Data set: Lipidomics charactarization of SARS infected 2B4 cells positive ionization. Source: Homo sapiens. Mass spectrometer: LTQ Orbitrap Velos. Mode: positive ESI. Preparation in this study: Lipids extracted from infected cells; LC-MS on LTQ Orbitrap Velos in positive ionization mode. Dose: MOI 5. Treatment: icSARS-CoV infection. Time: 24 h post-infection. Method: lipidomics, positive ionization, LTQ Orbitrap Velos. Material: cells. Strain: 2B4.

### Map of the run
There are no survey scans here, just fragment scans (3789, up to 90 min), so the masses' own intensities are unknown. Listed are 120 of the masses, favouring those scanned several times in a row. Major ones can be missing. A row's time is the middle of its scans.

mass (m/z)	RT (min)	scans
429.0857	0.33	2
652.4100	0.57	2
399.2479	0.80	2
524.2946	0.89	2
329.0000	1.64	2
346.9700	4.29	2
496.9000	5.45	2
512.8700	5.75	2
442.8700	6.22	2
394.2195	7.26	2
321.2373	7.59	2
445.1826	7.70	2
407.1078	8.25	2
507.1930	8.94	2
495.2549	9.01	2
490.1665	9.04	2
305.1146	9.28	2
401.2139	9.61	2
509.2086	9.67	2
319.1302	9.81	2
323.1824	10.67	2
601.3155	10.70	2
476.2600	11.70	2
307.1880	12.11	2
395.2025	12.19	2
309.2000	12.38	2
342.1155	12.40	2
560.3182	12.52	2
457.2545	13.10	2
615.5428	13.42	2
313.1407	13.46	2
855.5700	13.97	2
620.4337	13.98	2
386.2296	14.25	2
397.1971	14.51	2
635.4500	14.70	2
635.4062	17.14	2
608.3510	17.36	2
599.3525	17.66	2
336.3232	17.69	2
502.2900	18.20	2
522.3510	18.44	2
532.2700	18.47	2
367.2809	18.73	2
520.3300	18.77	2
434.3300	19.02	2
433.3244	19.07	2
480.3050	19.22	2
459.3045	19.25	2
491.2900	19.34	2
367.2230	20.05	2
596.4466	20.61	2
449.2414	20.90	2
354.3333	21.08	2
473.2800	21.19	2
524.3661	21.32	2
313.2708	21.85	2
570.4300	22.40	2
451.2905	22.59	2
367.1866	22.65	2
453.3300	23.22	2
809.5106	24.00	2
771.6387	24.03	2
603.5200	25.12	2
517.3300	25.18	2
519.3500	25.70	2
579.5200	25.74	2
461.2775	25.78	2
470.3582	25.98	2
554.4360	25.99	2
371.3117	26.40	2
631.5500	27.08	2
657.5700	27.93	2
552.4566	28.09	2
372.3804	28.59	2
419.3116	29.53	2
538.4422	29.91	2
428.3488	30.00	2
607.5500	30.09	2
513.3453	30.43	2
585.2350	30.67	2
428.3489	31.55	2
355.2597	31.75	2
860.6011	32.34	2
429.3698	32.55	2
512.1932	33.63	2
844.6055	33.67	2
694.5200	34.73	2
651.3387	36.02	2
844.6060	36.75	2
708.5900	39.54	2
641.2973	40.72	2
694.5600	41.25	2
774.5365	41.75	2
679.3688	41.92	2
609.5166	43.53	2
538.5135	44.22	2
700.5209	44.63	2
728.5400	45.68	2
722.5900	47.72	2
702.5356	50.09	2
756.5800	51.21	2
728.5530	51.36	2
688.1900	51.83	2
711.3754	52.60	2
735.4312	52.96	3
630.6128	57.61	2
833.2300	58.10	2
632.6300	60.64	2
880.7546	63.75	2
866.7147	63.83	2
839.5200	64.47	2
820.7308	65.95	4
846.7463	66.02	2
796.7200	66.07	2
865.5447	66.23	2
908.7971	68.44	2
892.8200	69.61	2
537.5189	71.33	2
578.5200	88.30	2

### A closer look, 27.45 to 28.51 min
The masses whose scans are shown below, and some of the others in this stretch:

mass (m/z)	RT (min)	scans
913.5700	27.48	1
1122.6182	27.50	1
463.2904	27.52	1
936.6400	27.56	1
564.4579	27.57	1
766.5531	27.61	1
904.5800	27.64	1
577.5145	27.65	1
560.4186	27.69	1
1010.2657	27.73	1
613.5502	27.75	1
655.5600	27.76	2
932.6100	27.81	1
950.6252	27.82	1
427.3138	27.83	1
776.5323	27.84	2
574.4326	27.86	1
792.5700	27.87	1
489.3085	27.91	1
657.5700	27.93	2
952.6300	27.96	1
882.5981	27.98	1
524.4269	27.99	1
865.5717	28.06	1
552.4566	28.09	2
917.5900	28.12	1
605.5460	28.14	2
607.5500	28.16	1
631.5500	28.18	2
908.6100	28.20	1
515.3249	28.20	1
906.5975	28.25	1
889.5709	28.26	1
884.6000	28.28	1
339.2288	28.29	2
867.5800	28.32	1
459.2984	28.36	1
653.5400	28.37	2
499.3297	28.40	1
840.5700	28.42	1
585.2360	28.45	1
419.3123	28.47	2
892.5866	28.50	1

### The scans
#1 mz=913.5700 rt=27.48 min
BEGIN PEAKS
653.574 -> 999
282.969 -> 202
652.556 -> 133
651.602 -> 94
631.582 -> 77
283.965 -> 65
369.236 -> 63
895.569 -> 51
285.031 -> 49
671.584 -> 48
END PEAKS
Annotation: Tentatively the lipid PI 40:5 (C49H85O13P, [M+H]+). A better scan would help confirm this.

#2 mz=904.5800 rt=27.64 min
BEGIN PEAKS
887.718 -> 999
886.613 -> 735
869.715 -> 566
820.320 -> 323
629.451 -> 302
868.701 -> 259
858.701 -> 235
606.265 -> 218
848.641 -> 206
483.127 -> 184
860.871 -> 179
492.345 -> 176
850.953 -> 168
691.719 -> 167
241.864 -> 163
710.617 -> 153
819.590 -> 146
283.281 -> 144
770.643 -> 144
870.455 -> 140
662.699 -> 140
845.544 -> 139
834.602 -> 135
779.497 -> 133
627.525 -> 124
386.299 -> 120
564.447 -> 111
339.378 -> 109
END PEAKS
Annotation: Tentative composition C47H87NO13P+. A better scan would help confirm this. Much of the strong signal is not assigned to this ion.

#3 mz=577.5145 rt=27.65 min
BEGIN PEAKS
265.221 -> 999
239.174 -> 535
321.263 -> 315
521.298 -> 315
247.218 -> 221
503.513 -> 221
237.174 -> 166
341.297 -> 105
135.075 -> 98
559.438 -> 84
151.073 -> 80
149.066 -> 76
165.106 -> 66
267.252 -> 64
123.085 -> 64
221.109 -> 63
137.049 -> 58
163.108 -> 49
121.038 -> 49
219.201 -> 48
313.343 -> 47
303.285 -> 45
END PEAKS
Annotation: The ion is C37H69O4+. A better scan would help confirm this.

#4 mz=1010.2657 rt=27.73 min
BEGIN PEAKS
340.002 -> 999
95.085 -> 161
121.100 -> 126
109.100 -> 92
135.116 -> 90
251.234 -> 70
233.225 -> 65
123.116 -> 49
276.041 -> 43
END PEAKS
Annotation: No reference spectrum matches. No formula scored well. Small ions: 135.116 C10H15+, 121.100 C9H13+, 109.100 C8H13+, 95.085 C7H11+.

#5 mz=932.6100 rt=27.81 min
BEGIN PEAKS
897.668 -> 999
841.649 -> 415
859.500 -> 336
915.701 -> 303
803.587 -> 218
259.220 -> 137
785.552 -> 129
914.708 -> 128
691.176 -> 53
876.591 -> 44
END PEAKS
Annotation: Tentative composition C49H91NO13P+. A better scan would help confirm this. Much of the strong signal is not assigned to this ion.

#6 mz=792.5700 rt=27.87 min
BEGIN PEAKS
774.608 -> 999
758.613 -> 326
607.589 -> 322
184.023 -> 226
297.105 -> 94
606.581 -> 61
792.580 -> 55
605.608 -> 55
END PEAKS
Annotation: Tentative composition C42H83NO10P+. A better scan would help confirm this. Much of the strong signal is not assigned to this ion.

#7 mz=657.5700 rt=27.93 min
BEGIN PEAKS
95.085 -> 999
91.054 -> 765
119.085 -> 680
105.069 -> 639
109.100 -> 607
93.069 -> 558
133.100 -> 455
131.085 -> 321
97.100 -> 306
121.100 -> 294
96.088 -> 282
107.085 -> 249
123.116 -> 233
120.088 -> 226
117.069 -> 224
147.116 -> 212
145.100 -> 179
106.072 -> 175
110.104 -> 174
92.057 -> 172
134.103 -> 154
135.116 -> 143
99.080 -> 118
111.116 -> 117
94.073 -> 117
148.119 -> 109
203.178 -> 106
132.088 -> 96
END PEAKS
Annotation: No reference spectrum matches. Formula candidates: C38H77N2O6+, score 0.22. Small ions: 119.085 C9H11+, 109.100 C8H13+, 105.069 C8H9+, 95.085 C7H11+, 91.054 C7H7+. Commonly read as 91.054 (benzyl or tropylium), though other structures fit.

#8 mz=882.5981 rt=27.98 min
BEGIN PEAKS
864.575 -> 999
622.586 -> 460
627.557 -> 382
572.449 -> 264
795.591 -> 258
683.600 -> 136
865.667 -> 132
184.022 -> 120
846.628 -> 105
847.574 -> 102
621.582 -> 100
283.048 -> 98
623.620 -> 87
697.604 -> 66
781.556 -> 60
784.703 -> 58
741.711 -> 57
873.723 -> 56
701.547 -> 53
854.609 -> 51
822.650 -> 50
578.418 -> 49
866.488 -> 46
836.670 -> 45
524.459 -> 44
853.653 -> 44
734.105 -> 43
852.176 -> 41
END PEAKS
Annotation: Tentative composition C45H89NO13P+. This ion alone may not settle the call.

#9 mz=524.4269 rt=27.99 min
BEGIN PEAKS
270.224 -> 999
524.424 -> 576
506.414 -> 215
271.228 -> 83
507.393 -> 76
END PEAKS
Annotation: Tentative composition C31H58NO5+. A better scan would help confirm this.

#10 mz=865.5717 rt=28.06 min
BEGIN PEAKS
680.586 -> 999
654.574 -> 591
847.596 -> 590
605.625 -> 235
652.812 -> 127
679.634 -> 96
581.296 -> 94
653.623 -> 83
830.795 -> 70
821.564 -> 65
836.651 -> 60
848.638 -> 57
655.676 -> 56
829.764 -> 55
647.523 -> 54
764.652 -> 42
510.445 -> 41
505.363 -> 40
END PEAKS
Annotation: Tentative composition C45H86O13P+. This ion alone may not settle the call.

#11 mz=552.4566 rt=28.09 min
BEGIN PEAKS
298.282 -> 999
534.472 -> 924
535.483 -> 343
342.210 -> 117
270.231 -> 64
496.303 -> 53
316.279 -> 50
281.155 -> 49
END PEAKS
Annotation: Tentative composition C33H62NO5+. A better scan would help confirm this.

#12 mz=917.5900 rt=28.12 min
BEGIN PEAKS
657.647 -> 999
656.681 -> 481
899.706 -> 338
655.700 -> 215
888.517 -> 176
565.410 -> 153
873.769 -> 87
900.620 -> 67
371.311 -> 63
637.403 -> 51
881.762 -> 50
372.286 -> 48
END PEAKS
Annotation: Tentative composition C49H88O13P+. The selected precursor is its M+2 isotope peak.

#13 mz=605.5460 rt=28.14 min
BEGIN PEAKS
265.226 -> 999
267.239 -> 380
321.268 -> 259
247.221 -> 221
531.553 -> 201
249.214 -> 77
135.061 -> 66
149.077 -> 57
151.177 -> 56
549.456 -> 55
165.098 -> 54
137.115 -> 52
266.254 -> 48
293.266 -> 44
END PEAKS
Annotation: Tentative composition C39H73O4+.

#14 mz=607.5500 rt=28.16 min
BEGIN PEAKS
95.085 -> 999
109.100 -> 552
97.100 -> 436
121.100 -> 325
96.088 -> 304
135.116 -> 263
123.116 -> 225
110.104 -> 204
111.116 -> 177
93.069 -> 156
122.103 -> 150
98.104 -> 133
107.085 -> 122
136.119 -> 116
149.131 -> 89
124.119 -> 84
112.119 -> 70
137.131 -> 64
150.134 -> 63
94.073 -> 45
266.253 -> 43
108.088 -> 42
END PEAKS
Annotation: Tentative composition C39H73O4+. The selected precursor is its M+2 isotope peak.

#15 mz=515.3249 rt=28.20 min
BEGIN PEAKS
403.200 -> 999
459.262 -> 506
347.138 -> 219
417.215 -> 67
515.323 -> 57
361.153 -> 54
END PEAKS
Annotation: Peaks explained: 459.262 C27H40O4P+, 417.215 C24H34O4P+, 403.200 C23H32O4P+, 347.138 C19H24O4P+. C31H48O4P+; most likely C31H47O4P as [M+H]+. No structure assigned.

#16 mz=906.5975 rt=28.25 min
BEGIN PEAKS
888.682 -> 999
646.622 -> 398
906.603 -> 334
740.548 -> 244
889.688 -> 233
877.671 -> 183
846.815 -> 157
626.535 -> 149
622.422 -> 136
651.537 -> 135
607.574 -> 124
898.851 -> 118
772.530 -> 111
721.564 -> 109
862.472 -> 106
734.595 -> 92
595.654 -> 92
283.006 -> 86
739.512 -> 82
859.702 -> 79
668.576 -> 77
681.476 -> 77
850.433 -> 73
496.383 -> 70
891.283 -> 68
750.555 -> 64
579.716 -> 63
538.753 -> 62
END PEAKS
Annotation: Tentative composition C47H89NO13P+. This ion alone may not settle the call. Much of the strong signal is not assigned to this ion.

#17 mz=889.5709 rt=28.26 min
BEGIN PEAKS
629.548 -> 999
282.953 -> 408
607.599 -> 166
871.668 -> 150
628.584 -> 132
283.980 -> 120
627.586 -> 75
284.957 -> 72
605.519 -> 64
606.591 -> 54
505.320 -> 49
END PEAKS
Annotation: Tentative composition C47H86O13P+. A better scan would help confirm this.

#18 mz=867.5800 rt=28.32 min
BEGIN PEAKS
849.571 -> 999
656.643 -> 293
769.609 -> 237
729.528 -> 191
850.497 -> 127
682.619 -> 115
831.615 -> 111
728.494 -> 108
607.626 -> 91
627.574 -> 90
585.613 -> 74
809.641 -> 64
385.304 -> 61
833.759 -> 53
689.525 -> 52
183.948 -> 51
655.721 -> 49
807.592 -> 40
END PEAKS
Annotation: Tentatively the lipid PS 39:4 (C45H80NO10P, [M+CH3CN+H]+). This ion alone may not settle the call.

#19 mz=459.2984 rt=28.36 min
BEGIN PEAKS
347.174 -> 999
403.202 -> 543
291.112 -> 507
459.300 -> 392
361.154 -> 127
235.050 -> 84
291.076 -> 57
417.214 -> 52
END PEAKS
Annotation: Peaks explained: 347.174 C20H28O3P+, 291.112 C16H20O3P+. C28H44O3P+; most likely C28H43O3P as [M+H]+. No structure assigned.
Chance of each structure for C28H43O3P [M+H]+: bis(2,4-ditert-butylphenyl) hydrogen phosphite, CC(C)(C)c1ccc(OP(O)Oc2ccc(C(C)(C)C)cc2C(C)(C)C)c(C(C)(C)C)c1 24% | CC(C)(C)CC(C)(C)c1ccc(OP(O)Oc2ccc(C(C)(C)CC(C)(C)C)cc2)cc1 5% | bis(3,4-ditert-butylphenyl) hydrogen phosphite, CC(C)(C)c1ccc(OP(O)Oc2ccc(C(C)(C)C)c(C(C)(C)C)c2)cc1C(C)(C)C 5% | bis(4-tert-butylphenyl) 2-ethylhexyl phosphite, CCCCC(CC)COP(Oc1ccc(C(C)(C)C)cc1)Oc1ccc(C(C)(C)C)cc1 4% | bis(2,6-ditert-butylphenyl) hydrogen phosphite, CC(C)(C)c1cccc(C(C)(C)C)c1OP(O)Oc1c(C(C)(C)C)cccc1C(C)(C)C 4% | not listed 58%

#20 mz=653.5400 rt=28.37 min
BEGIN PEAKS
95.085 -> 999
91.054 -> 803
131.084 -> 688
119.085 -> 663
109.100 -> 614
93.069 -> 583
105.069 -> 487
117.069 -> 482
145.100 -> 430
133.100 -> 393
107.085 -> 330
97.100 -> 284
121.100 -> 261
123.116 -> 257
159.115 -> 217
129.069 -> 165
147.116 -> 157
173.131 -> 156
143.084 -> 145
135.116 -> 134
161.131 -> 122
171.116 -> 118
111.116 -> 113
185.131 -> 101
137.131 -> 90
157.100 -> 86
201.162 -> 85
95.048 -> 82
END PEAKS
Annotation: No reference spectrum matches. Formula candidates: C38H73N2O6+, score 0.47. Small ions: 131.084 C10H11+, 119.085 C9H11+, 109.100 C8H13+, 95.085 C7H11+, 91.054 C7H7+. Commonly read as 91.054 (benzyl or tropylium), though other structures fit.

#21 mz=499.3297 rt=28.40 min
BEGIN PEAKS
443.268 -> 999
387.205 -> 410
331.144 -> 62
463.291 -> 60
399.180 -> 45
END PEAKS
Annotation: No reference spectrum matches. Formula candidates: C31H48O3P+, score 0.08. Neutral losses: C4H8 to 443.268.

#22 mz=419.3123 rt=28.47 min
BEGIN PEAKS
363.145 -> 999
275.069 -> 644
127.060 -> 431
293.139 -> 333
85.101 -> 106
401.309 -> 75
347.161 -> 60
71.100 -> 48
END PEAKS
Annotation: The ion is C26H43O4+. A better scan would help confirm this. Much of the strong signal is not assigned to this ion.

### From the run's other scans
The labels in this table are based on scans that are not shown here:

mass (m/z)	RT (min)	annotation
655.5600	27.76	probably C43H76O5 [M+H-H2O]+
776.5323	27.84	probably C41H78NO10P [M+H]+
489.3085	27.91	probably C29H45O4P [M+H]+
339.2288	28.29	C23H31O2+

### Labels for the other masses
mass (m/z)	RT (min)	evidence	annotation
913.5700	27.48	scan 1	tentatively PI 40:5, C49H85O13P [M+H]+
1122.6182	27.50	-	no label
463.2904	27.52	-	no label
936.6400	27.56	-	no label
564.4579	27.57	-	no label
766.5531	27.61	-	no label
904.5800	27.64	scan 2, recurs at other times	tentatively C47H87NO13P+ (the spectrum may be mixed) (perhaps background, or a peak's tail)
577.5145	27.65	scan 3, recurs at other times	probably C37H69O4+ (perhaps background, or a peak's tail)
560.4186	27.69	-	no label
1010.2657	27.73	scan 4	no label
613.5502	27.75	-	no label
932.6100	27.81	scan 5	tentatively C49H91NO13P+ (the spectrum may be mixed)
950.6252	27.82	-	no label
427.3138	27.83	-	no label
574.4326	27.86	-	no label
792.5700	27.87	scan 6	tentatively C42H83NO10P+ (the spectrum may be mixed)
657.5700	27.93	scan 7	no label
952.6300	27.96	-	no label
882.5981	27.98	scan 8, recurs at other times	tentatively C45H89NO13P+ (perhaps background, or a peak's tail)
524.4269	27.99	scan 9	tentatively C31H58NO5+
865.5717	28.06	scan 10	tentatively C45H86O13P+
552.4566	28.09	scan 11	tentatively C33H62NO5+
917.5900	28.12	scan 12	perhaps an isotope peak of C49H88O13P+
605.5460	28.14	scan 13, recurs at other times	tentatively C39H73O4+ (perhaps background, or a peak's tail)
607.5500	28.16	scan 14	perhaps an isotope peak of C39H73O4+
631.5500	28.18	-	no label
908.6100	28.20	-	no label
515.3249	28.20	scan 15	probably C31H47O4P [M+H]+
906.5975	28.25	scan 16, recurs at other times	tentatively C47H89NO13P+ (the spectrum may be mixed) (perhaps background, or a peak's tail)
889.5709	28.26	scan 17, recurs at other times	tentatively C47H86O13P+ (perhaps background, or a peak's tail)
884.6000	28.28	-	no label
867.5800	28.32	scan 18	tentatively PS 39:4, C45H80NO10P [M+CH3CN+H]+
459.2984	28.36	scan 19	probably C28H43O3P [M+H]+
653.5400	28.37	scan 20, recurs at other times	no label (perhaps background, or a peak's tail)
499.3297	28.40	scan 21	no label
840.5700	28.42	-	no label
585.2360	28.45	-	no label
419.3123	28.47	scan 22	probably C26H43O4+ (the spectrum may be mixed)
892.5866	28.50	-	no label